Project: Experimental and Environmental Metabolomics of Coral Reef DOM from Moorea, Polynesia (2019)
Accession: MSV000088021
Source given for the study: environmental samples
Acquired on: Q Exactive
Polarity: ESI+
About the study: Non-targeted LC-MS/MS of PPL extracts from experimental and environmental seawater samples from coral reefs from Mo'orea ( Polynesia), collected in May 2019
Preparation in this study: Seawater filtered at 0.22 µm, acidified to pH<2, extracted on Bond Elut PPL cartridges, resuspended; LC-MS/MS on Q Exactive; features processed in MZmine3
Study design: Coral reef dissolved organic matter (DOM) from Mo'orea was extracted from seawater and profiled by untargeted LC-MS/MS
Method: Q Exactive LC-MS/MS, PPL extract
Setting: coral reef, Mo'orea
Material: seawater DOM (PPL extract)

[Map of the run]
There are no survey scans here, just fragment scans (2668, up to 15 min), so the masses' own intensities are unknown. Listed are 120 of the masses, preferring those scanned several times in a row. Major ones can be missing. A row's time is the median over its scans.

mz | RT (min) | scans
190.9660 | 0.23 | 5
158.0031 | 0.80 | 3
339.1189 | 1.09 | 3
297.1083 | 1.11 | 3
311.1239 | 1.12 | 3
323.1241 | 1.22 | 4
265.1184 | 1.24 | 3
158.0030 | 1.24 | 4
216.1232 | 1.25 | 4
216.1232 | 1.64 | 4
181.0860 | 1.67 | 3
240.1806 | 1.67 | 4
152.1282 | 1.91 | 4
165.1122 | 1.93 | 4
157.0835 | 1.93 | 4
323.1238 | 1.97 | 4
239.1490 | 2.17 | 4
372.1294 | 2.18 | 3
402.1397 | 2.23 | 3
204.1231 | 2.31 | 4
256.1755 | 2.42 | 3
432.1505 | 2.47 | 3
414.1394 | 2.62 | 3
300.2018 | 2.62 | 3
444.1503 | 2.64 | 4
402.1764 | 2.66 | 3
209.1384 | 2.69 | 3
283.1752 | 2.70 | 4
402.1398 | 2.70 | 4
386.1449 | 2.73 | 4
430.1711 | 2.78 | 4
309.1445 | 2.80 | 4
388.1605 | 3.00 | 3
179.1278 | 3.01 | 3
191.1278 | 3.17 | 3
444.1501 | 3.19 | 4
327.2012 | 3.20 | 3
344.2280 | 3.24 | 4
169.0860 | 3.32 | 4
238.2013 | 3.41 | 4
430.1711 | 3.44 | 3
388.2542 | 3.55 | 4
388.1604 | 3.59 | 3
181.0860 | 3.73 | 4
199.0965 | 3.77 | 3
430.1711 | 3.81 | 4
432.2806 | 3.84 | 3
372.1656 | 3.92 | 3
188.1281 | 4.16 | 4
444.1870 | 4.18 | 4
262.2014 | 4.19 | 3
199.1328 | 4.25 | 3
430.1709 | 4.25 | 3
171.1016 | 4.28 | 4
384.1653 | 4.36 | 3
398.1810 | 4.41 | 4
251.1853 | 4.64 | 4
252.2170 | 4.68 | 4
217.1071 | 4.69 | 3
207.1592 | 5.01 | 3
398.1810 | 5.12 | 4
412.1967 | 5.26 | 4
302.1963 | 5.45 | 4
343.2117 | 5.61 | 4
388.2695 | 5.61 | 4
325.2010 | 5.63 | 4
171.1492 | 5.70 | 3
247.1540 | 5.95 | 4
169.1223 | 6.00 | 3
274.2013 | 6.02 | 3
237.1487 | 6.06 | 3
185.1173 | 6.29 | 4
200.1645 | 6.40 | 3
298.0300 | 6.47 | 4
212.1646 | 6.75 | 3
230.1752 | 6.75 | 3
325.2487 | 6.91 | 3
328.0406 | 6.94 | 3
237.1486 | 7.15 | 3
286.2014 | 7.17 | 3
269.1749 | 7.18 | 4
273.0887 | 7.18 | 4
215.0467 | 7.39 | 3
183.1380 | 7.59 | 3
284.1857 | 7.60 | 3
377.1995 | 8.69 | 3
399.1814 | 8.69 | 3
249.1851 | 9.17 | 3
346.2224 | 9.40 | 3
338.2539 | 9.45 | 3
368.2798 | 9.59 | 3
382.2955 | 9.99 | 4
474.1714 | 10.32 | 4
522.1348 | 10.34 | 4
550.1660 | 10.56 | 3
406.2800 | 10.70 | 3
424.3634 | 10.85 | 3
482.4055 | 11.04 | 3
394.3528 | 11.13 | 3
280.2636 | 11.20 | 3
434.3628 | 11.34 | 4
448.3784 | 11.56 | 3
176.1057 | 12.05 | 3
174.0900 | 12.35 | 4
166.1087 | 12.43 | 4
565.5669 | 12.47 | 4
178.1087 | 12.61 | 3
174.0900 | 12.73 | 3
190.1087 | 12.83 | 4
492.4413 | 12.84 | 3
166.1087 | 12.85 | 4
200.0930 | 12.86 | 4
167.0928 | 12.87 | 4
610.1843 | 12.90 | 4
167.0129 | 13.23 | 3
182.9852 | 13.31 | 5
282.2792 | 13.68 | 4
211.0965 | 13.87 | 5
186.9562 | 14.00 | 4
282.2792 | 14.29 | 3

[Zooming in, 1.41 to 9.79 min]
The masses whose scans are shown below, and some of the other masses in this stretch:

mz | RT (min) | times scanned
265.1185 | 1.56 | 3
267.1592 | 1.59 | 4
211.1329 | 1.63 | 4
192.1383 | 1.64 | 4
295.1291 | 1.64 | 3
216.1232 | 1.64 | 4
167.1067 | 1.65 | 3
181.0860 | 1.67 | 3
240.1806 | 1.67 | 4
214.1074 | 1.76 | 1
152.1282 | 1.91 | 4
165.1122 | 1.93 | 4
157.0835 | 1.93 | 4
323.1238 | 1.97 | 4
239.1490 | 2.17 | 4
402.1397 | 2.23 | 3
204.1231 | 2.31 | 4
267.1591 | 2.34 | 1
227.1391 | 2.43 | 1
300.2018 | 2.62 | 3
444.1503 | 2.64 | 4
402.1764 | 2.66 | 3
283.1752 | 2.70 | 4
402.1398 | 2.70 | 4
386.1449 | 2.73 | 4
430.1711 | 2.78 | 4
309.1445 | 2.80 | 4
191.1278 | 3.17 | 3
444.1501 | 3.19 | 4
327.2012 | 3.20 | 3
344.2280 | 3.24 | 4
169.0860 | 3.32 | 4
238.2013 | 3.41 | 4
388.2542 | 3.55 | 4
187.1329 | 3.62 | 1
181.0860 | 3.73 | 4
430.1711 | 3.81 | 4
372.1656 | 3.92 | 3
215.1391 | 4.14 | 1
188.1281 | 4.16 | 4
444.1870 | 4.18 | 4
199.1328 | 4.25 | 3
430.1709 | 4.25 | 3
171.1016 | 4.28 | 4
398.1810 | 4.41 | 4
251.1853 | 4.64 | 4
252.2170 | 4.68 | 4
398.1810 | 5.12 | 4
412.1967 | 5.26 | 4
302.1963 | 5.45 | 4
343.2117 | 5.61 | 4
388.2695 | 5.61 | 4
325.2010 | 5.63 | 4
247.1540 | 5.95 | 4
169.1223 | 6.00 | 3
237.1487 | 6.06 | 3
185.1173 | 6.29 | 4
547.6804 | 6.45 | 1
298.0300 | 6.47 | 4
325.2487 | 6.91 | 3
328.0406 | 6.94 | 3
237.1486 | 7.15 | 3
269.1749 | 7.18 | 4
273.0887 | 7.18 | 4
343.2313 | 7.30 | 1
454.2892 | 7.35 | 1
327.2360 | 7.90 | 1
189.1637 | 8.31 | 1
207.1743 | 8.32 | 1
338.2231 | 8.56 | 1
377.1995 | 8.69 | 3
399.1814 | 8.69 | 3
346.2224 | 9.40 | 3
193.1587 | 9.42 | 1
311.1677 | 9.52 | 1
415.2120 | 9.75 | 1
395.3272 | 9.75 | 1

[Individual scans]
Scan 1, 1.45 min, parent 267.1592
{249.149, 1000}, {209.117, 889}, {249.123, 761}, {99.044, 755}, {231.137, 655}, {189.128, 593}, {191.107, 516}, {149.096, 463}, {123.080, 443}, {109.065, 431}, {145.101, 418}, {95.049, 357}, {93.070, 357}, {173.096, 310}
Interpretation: The ion is C15H23O4+. Confidence 1.00.
Assigned peaks:
- 93.070 = C7H9+
- 95.049 = C6H7O+
- 99.044 = C5H7O2+
- 109.065 = C7H9O+
- 123.080 = C8H11O+
- 145.101 = C11H13+
- 149.096 = C10H13O+
- 173.096 = C12H13O+
- 189.128 = C13H17O+ loss of C2H6O3
- 191.107 = C12H15O2+ loss of C3H8O2
- 209.117 = C12H17O3+ loss of C3H6O
- 231.137 = C15H19O2+ loss of 2 H2O
- 249.149 = C15H21O3+ loss of H2O
Candidates, with the chance of each:
- Dihydroartemisinin, CC1CCC2C(C)C(O)OC3OC4(C)CCC1C32OO4 as [M+H-H2O]+, p=0.29
- CC1=COC2OC3(C)CCC4C(C)CCC1C24OO3 as [M+H]+, p=0.08
- not listed, p=0.63

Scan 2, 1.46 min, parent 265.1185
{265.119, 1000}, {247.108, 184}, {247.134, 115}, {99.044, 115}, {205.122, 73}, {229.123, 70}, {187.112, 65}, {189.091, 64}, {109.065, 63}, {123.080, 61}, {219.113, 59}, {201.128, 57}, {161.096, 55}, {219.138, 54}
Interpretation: The ion is C13H17N2O4+. Confidence 0.97.
Assigned peaks:
- 99.044 = C5H7O2+
- 109.065 = C7H9O+
- 123.080 = C8H11O+
- 161.096 = C11H13O+
- 189.091 = C12H13O2+ loss of CH4N2O2
- 219.113 = C12H15N2O2+ loss of CH2O2
- 247.108 = C13H15N2O3+ loss of H2O
- 265.119 = C13H17N2O4+ (precursor)

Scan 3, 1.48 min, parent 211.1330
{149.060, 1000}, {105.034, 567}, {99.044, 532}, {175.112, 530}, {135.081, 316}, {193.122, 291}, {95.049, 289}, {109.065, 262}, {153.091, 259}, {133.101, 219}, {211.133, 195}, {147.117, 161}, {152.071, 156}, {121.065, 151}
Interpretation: The ion is C12H19O3+. Confidence 1.00.
Assigned peaks:
- 95.049 = C6H7O+
- 99.044 = C5H7O2+
- 105.034 = C7H5O+
- 109.065 = C7H9O+
- 121.065 = C8H9O+ loss of C4H10O2
- 133.101 = C10H13+ loss of C2H6O3
- 135.081 = C9H11O+ loss of C3H8O2
- 147.117 = C11H15+ loss of CH2O2 + H2O
- 149.060 = C9H9O2+
- 153.091 = C9H13O2+ loss of C3H6O
- 175.112 = C12H15O+ loss of 2 H2O
- 193.122 = C12H17O2+ loss of H2O
- 211.133 = C12H19O3+ (precursor)

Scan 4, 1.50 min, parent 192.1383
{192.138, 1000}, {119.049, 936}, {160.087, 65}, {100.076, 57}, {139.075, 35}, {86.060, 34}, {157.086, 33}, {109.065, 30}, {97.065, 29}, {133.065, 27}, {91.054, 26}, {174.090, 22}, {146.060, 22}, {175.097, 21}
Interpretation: The ion is C12H18NO+. Confidence 1.00.
Assigned peaks:
- 100.076 = C5H10NO+ loss of C7H8
- 119.049 = C8H7O+ loss of C4H11N
- 192.138 = C12H18NO+ (precursor)

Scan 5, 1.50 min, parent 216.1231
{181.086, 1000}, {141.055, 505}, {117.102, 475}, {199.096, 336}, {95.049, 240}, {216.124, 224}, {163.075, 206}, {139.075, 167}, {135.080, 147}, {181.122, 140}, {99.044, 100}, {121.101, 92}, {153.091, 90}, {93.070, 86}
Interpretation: Ion C10H18NO4+, likely [M+NH4]+ of C10H14O4; structure open. Confidence 0.97.
Assigned peaks:
- 93.070 = C7H9+
- 95.049 = C6H7O+
- 99.044 = C5H7O2+
- 135.080 = C9H11O+
- 139.075 = C8H11O2+ loss of C2H7NO2
- 141.055 = C7H9O3+ loss of C3H9NO
- 153.091 = C9H13O2+ loss of CH5NO2
- 163.075 = C10H11O2+ loss of 2 H2O + NH3
- 181.086 = C10H13O3+ loss of H2O + NH3
- 199.096 = C10H15O4+ loss of NH3
- 216.124 = C10H18NO4+ (precursor)

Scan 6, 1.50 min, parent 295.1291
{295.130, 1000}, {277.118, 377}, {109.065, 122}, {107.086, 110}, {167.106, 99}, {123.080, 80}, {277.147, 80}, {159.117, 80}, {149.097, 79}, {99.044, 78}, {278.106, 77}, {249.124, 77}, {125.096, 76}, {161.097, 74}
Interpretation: The ion is C14H19N2O5+. Confidence 1.00.
Assigned peaks:
- 99.044 = C5H7O2+
- 107.086 = C8H11+
- 109.065 = C7H9O+
- 123.080 = C8H11O+
- 125.096 = C8H13O+
- 149.097 = C10H13O+
- 159.117 = C12H15+
- 161.097 = C11H13O+
- 167.106 = C10H15O2+
- 249.124 = C13H17N2O3+ loss of CH2O2
- 277.118 = C14H17N2O4+ loss of H2O
- 295.130 = C14H19N2O5+ (precursor)

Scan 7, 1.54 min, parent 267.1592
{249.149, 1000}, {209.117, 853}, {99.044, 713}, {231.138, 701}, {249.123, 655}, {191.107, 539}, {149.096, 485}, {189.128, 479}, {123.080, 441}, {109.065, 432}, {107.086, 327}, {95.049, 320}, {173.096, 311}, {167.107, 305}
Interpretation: The ion is C15H23O4+. Confidence 1.00.
Assigned peaks:
- 95.049 = C6H7O+
- 99.044 = C5H7O2+
- 107.086 = C8H11+
- 109.065 = C7H9O+
- 123.080 = C8H11O+
- 149.096 = C10H13O+
- 167.107 = C10H15O2+
- 173.096 = C12H13O+
- 189.128 = C13H17O+ loss of C2H6O3
- 191.107 = C12H15O2+ loss of C3H8O2
- 209.117 = C12H17O3+ loss of C3H6O
- 231.138 = C15H19O2+ loss of 2 H2O
- 249.149 = C15H21O3+ loss of H2O

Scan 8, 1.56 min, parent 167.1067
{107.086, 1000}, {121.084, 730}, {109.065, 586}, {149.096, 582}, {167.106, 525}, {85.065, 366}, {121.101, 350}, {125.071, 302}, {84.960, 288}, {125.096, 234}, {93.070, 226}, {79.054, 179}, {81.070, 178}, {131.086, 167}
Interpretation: The ion is C10H15O2+. Confidence 1.00.
Assigned peaks:
- 79.054 = C6H7+ loss of C4H8O2
- 81.070 = C6H9+ loss of C4H6O2
- 85.065 = C5H9O+ loss of C5H6O
- 93.070 = C7H9+ loss of C3H6O2
- 107.086 = C8H11+ loss of C2H4O2
- 109.065 = C7H9O+ loss of C3H6O
- 125.096 = C8H13O+ loss of C2H2O
- 131.086 = C10H11+ loss of 2 H2O
- 149.096 = C10H13O+ loss of H2O
- 167.106 = C10H15O2+ (precursor)

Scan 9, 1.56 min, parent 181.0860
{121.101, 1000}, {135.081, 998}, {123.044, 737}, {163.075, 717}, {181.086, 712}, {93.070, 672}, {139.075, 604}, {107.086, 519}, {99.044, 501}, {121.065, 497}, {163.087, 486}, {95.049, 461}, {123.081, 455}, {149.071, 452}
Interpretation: Appears at about the same time as scan 5, and together they fit one molecule, C10H14O4, as [M+NH4]+ there and [M+H-H2O]+ here. The ion is then C10H13O3+.
Assigned peaks:
- 93.070 = C7H9+ loss of C3H4O3
- 95.049 = C6H7O+ loss of C4H6O2
- 99.044 = C5H7O2+ loss of C5H6O
- 107.086 = C8H11+ loss of C2H2O3
- 121.065 = C8H9O+ loss of C2H4O2
- 123.044 = C7H7O2+ loss of C3H6O
- 123.081 = C8H11O+ loss of C2H2O2
- 135.081 = C9H11O+ loss of CH2O2
- 139.075 = C8H11O2+ loss of C2H2O
- 163.075 = C10H11O2+ loss of H2O
- 181.086 = C10H13O3+ (precursor)

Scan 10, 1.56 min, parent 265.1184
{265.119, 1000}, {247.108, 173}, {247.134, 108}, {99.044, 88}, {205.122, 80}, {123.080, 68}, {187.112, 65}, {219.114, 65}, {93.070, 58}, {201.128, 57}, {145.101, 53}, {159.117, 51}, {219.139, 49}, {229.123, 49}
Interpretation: The ion is C13H17N2O4+. Confidence 0.97.
Assigned peaks:
- 93.070 = C7H9+
- 99.044 = C5H7O2+
- 123.080 = C8H11O+
- 145.101 = C11H13+
- 159.117 = C12H15+
- 219.114 = C12H15N2O2+ loss of CH2O2
- 247.108 = C13H15N2O3+ loss of H2O
- 265.119 = C13H17N2O4+ (precursor)

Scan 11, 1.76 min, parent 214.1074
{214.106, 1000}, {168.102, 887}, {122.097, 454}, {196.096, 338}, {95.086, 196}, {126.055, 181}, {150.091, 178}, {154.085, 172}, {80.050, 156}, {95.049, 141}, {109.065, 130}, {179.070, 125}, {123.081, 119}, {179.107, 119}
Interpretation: Neutral losses: H2O + NH3 to 179.070, CH2O2 to 168.102, C2H4O2 to 154.085, CH2O2 + H2O to 150.091. Fragments with one fitting formula: 150.091 C9H12NO+, 126.055 C6H8NO2+, 123.081 C8H11O+, 122.097 C8H12N+, 109.065 C7H9O+, 95.086 C7H11+, 95.049 C6H7O+, 80.050 C5H6N+. No formula scored well. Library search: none.

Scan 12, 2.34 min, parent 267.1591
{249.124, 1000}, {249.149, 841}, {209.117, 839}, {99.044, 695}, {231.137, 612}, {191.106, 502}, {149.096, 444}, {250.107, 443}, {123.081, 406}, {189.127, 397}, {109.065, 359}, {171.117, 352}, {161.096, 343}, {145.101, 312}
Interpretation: The ion is C15H23O4+. Confidence 1.00.
Assigned peaks:
- 99.044 = C5H7O2+
- 109.065 = C7H9O+
- 123.081 = C8H11O+
- 145.101 = C11H13+
- 149.096 = C10H13O+
- 161.096 = C11H13O+
- 171.117 = C13H15+
- 189.127 = C13H17O+ loss of C2H6O3
- 191.106 = C12H15O2+ loss of C3H8O2
- 209.117 = C12H17O3+ loss of C3H6O
- 249.149 = C15H21O3+ loss of H2O
Candidates, with the chance of each:
- CC1=COC2OC3(C)CCC4C(C)CCC1C24OO3 as [M+H]+, p=0.18
- Dihydroartemisinin, CC1CCC2C(C)C(O)OC3OC4(C)CCC1C32OO4 as [M+H-H2O]+, p=0.09
- not listed, p=0.73

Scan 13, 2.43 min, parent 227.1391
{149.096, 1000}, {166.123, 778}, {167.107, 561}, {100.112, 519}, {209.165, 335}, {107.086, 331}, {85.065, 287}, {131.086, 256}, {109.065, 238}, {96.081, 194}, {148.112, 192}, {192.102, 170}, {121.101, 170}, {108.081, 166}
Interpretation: Ion C11H19N2O3+, likely [M+H]+ of C11H18N2O3; structure open. Confidence 0.84.
Assigned peaks:
- 85.065 = C5H9O+
- 96.081 = C6H10N+
- 100.112 = C6H14N+
- 107.086 = C8H11+
- 108.081 = C7H10N+
- 109.065 = C7H9O+
- 131.086 = C10H11+
- 148.112 = C10H14N+ loss of CH5NO3
- 149.096 = C10H13O+ loss of CH6N2O2
- 166.123 = C10H16NO+ loss of CH3NO2
- 167.107 = C10H15O2+ loss of CH4N2O
- 192.102 = C11H14NO2+ loss of H2O + NH3

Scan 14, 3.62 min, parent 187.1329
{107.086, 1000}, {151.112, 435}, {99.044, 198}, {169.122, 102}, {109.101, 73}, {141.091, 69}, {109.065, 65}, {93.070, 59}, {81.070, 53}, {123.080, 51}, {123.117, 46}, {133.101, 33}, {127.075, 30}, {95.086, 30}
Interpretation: Ion C10H19O3+, likely [M+H]+ of C10H18O3; structure open. Confidence 0.92.
Assigned peaks:
- 81.070 = C6H9+
- 93.070 = C7H9+
- 99.044 = C5H7O2+ loss of C5H12O
- 107.086 = C8H11+
- 109.065 = C7H9O+
- 109.101 = C8H13+ loss of C2H6O3
- 123.080 = C8H11O+
- 123.117 = C9H15+ loss of CH2O2 + H2O
- 141.091 = C8H13O2+ loss of C2H6O
- 151.112 = C10H15O+ loss of 2 H2O
- 169.122 = C10H17O2+ loss of H2O

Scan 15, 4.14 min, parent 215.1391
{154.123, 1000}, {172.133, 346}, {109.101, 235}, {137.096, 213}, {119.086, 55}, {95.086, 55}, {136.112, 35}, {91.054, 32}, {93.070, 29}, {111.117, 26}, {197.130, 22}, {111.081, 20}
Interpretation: Ion C10H19N2O3+, likely [M+H]+ of C10H18N2O3; structure open. Confidence 0.94.
Assigned peaks:
- 95.086 = C7H11+
- 109.101 = C8H13+
- 119.086 = C9H11+
- 137.096 = C9H13O+ loss of CH6N2O2
- 154.123 = C9H16NO+ loss of CH3NO2
- 172.133 = C9H18NO2+ loss of HNCO
Candidates for C10H18N2O3 [M+H]+, with the chance of each:
- Dethiobiotin, CC1NC(=O)NC1CCCCCC(=O)O, p=0.35
- 2-[1-[(carbamoylamino)methyl]cyclohexyl]acetic acid, NC(=O)NCC1(CC(=O)O)CCCCC1, p=0.04
- not listed, p=0.61

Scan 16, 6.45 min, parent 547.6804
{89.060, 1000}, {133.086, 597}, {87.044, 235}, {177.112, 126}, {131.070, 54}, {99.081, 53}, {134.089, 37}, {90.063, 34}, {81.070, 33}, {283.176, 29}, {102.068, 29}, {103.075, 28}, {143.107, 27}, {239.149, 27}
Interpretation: Fragments with one fitting formula: 133.086 C6H13O3+, 131.070 C6H11O3+, 99.081 C6H11O+, 89.060 C4H9O2+, 87.044 C4H7O2+. No formula scored well. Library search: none.

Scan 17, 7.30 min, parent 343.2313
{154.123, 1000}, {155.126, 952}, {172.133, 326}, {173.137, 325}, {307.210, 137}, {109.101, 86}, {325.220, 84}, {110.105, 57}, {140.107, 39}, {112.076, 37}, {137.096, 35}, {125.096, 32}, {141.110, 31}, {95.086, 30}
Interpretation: Ion formula probably C18H32NO5+. What was isolated is the M+1 isotope of that ion.

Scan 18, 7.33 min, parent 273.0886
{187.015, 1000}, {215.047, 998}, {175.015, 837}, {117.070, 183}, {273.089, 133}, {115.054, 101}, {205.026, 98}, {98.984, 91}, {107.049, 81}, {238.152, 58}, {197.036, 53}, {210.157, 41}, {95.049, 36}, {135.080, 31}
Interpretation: The ion is C14H18KO3+. Another ion of the same compound would help confirm this. Confidence 0.92.
Assigned peaks:
- 98.984 = C2H4KO2+
- 107.049 = C7H7O+
- 115.054 = C9H7+
- 117.070 = C9H9+
- 175.015 = C8H8KO2+ loss of C6H10O
- 187.015 = C9H8KO2+ loss of C5H10O
- 197.036 = C11H10KO+ loss of C3H8O2
- 205.026 = C9H10KO3+ loss of C5H8
- 215.047 = C11H12KO2+ loss of C3H6O
- 273.089 = C14H18KO3+ (precursor)

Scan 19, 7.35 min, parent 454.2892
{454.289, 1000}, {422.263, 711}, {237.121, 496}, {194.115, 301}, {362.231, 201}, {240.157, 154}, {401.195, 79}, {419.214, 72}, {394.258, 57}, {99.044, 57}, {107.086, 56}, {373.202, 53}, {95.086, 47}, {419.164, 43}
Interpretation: Ion C21H41N3NaO6+, likely [M+Na]+ of C21H41N3O6; structure open. Confidence 0.90.
Assigned peaks:
- 95.086 = C7H11+
- 99.044 = C5H7O2+
- 107.086 = C8H11+
- 194.115 = C9H17NNaO2+
- 237.121 = C10H18N2NaO3+
- 240.157 = C11H23NNaO3+
- 362.231 = C19H33NNaO4+ loss of C2H8N2O2
- 394.258 = C20H37NNaO5+ loss of CH4N2O
- 422.263 = C20H37N3NaO5+ loss of CH4O
- 454.289 = C21H41N3NaO6+ (precursor)

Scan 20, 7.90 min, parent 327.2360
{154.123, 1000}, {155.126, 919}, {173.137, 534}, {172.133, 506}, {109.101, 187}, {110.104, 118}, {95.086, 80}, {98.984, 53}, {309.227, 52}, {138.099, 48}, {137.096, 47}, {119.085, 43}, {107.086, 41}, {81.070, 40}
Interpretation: Ion formula probably C18H32NO4+. What was isolated is the M+1 isotope of that ion. Confidence 0.71.

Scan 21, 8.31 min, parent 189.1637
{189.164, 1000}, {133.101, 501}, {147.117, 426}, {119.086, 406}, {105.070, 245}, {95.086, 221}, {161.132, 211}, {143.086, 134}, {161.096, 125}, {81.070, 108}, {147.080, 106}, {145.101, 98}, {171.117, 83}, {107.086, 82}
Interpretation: The ion is C14H21+. Confidence 1.00.
Assigned peaks:
- 81.070 = C6H9+
- 95.086 = C7H11+ loss of C7H10
- 105.070 = C8H9+ loss of C6H12
- 107.086 = C8H11+ loss of C6H10
- 119.086 = C9H11+ loss of C5H10
- 133.101 = C10H13+ loss of C4H8
- 145.101 = C11H13+ loss of C3H8
- 147.117 = C11H15+ loss of C3H6
- 161.132 = C12H17+ loss of C2H4
- 189.164 = C14H21+ (precursor)

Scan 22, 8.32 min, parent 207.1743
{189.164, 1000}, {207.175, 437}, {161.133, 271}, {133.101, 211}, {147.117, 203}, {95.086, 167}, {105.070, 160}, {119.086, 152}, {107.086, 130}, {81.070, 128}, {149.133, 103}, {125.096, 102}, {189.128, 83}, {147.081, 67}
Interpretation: The ion is C14H23O+. Confidence 1.00.
Assigned peaks:
- 81.070 = C6H9+
- 95.086 = C7H11+
- 105.070 = C8H9+
- 107.086 = C8H11+
- 119.086 = C9H11+ loss of C5H12O
- 125.096 = C8H13O+ loss of C6H10
- 133.101 = C10H13+ loss of C4H10O
- 147.117 = C11H15+ loss of C3H8O
- 149.133 = C11H17+ loss of C3H6O
- 161.133 = C12H17+ loss of C2H6O
- 189.164 = C14H21+ loss of H2O
- 207.175 = C14H23O+ (precursor)

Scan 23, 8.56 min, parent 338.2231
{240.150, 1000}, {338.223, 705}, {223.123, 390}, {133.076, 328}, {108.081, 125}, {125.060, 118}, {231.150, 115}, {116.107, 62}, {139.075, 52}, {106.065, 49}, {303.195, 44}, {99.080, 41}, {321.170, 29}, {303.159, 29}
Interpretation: Ion C21H28N3O+, likely [M+H]+ of C21H27N3O; structure open. Confidence 0.93. Class: Benzene and substituted derivatives.
Assigned peaks:
- 99.080 = C6H11O+
- 106.065 = C7H8N+
- 108.081 = C7H10N+
- 116.107 = C6H14NO+
- 133.076 = C8H9N2+
- 223.123 = C15H15N2+
- 231.150 = C14H19N2O+
- 240.150 = C15H18N3+ loss of C6H10O
- 338.223 = C21H28N3O+ (precursor)
Candidates for C21H27N3O [M+H]+, with the chance of each:
- CCCCCC(=O)NC(=Nc1ccc(C)cc1)Nc1ccc(C)cc1 (in silico), p=0.15
- not listed, p=0.85

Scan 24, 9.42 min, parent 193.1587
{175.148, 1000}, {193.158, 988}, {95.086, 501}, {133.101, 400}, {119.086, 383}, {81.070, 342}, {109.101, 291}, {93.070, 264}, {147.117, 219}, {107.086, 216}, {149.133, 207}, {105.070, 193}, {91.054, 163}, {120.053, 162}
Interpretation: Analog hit: FA 14:1 | [M+H-H2O]+ | delta -16.0313 | -CH4. Ion formula C13H21O+. The formula is firmer than the structure.
Assigned peaks:
- 81.070 = C6H9+
- 91.054 = C7H7+
- 93.070 = C7H9+
- 95.086 = C7H11+ loss of C6H10O
- 105.070 = C8H9+ loss of C5H12O
- 107.086 = C8H11+ loss of C5H10O
- 109.101 = C8H13+ loss of C5H8O
- 119.086 = C9H11+ loss of C4H10O
- 133.101 = C10H13+ loss of C3H8O
- 147.117 = C11H15+ loss of C2H6O
- 149.133 = C11H17+ loss of C2H4O
- 175.148 = C13H19+ loss of H2O
- 193.158 = C13H21O+ (precursor)

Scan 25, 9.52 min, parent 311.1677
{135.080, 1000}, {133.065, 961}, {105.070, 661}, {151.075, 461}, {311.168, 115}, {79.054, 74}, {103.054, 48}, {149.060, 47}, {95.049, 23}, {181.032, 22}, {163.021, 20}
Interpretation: The ion is best explained as C17H27O3S+.
Assigned peaks:
- 79.054 = C6H7+
- 103.054 = C8H7+
- 105.070 = C8H9+
- 133.065 = C9H9O+
- 135.080 = C9H11O+
- 149.060 = C9H9O2+
- 151.075 = C9H11O2+
- 311.168 = C17H27O3S+ (precursor)

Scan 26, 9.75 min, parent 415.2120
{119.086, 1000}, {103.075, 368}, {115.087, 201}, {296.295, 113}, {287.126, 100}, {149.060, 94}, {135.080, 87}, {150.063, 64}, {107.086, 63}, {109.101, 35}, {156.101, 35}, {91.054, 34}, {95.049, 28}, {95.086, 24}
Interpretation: Ion formula probably C24H31O6+. Confidence 0.86.
Assigned peaks:
- 103.075 = C5H11O2+
- 107.086 = C8H11+
- 119.086 = C9H11+
- 135.080 = C9H11O+
- 149.060 = C9H9O2+
Candidates for C24H30O6 [M+H]+, with the chance of each:
- Dimethyldibenzylidene sorbitol, Cc1ccc(C2OC3COC(c4ccc(C)c(C)c4)OC3C(C(O)CO)O2)cc1C, p=0.05
- CCc1ccc(C2OC3COC(c4ccc(CC)cc4)OC3C(C(O)CO)O2)cc1, p=0.05
- not listed, p=0.90

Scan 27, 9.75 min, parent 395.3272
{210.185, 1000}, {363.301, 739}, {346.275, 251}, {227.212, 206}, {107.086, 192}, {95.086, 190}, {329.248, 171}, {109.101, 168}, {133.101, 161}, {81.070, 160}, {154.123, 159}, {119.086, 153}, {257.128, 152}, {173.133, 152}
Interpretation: Ion C23H43N2O3+, likely [M+H]+ of C23H42N2O3; structure open. Confidence 0.91.
Assigned peaks:
- 81.070 = C6H9+
- 95.086 = C7H11+
- 107.086 = C8H11+
- 109.101 = C8H13+
- 119.086 = C9H11+
- 133.101 = C10H13+
- 154.123 = C9H16NO+
- 173.133 = C13H17+
- 210.185 = C13H24NO+
- 227.212 = C13H27N2O+
- 346.275 = C22H36NO2+
- 363.301 = C22H39N2O2+ loss of CH4O

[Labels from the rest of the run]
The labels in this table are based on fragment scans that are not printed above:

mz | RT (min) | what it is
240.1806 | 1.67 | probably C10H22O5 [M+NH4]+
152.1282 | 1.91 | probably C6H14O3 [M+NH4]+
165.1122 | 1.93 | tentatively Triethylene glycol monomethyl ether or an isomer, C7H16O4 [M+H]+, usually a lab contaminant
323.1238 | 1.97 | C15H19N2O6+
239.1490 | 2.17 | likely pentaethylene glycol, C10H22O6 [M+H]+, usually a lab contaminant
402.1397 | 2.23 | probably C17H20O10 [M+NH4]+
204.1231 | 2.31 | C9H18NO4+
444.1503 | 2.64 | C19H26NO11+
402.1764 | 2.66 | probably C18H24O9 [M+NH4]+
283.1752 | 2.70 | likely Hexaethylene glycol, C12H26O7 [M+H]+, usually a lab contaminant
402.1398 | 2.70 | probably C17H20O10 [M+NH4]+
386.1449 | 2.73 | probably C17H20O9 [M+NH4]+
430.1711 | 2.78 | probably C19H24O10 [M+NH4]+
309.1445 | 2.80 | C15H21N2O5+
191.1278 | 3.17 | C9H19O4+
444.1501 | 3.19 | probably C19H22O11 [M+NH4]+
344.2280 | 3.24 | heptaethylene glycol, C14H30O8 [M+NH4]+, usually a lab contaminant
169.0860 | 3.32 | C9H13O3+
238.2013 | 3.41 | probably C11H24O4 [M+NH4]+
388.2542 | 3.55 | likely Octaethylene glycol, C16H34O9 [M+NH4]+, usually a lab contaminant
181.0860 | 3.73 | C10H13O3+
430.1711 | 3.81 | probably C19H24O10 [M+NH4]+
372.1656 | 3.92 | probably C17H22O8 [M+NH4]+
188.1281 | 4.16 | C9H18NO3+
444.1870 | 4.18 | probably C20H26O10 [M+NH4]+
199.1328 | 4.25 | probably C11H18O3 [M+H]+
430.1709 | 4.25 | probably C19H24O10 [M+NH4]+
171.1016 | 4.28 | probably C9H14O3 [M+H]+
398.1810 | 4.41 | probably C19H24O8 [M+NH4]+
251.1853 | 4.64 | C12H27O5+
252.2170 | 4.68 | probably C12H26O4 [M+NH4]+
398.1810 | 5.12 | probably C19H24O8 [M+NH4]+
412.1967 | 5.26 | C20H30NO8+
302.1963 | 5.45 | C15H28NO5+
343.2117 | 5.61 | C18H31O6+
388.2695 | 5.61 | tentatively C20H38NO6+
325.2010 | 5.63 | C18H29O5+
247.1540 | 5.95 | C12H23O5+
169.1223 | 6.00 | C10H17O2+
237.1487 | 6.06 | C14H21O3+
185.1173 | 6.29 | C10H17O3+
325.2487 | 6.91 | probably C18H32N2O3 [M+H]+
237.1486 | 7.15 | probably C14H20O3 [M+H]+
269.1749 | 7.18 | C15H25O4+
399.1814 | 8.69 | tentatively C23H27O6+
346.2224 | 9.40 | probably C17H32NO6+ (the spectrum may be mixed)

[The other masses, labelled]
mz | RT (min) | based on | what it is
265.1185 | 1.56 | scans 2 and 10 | C13H17N2O4+
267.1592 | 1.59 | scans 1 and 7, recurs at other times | C15H23O4+ (perhaps background, or a peak's tail)
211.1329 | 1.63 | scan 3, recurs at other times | C12H19O3+ (perhaps background, or a peak's tail)
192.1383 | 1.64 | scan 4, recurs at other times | C12H18NO+ (perhaps background, or a peak's tail)
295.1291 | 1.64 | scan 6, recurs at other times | C14H19N2O5+ (perhaps background, or a peak's tail)
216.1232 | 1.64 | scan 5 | probably C10H14O4 [M+NH4]+
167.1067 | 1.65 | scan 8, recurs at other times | C10H15O2+ (perhaps background, or a peak's tail)
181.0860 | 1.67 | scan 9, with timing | probably [M+H-H2O]+ of the molecule that gives 216.1232 (C10H14O4)
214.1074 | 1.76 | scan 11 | unassigned
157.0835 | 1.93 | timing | probably [M+Na]+ of the molecule that gives 152.1282 (C6H14O3)
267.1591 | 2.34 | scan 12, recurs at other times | C15H23O4+ (perhaps background, or a peak's tail)
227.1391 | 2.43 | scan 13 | probably C11H18N2O3 [M+H]+
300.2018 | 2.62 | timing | probably [M+NH4]+ of the molecule that gives 283.1752 (likely Hexaethylene glycol), usually a lab contaminant
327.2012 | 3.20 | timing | probably [M+H]+ of the molecule that gives 344.2280 (heptaethylene glycol), usually a lab contaminant
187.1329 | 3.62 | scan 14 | probably C10H18O3 [M+H]+
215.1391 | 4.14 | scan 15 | probably C10H18N2O3 [M+H]+
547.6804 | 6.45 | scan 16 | unassigned
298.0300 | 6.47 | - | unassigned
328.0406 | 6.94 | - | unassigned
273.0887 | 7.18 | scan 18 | probably C14H18KO3+
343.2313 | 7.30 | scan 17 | perhaps an isotope peak of C18H32NO5+
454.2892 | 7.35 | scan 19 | probably C21H41N3O6 [M+Na]+
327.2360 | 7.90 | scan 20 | perhaps an isotope peak of C18H32NO4+
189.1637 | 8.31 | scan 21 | C14H21+
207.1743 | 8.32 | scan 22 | C14H23O+
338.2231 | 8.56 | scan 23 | probably C21H27N3O [M+H]+
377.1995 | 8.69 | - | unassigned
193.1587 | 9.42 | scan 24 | C13H21O+
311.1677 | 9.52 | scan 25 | C17H27O3S+
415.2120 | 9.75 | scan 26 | tentatively C24H31O6+
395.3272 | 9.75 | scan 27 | probably C23H42N2O3 [M+H]+

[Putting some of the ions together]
- At 1.64 min, 2 masses probably come from one molecule, C10H14O4: 216.1232 [M+NH4]+ and 181.0860 [M+H-H2O]+.
- At 1.91 min, 2 masses probably come from one molecule, C6H14O3: 152.1282 [M+NH4]+ and 157.0835 [M+Na]+.
- At 2.70 min, 2 masses probably come from one molecule, likely Hexaethylene glycol (C12H26O7), usually a lab contaminant: 283.1752 [M+H]+ and 300.2018 [M+NH4]+.
- At 3.24 min, 2 masses probably come from one molecule, heptaethylene glycol (C14H30O8), usually a lab contaminant: 344.2280 [M+NH4]+ and 327.2012 [M+H]+.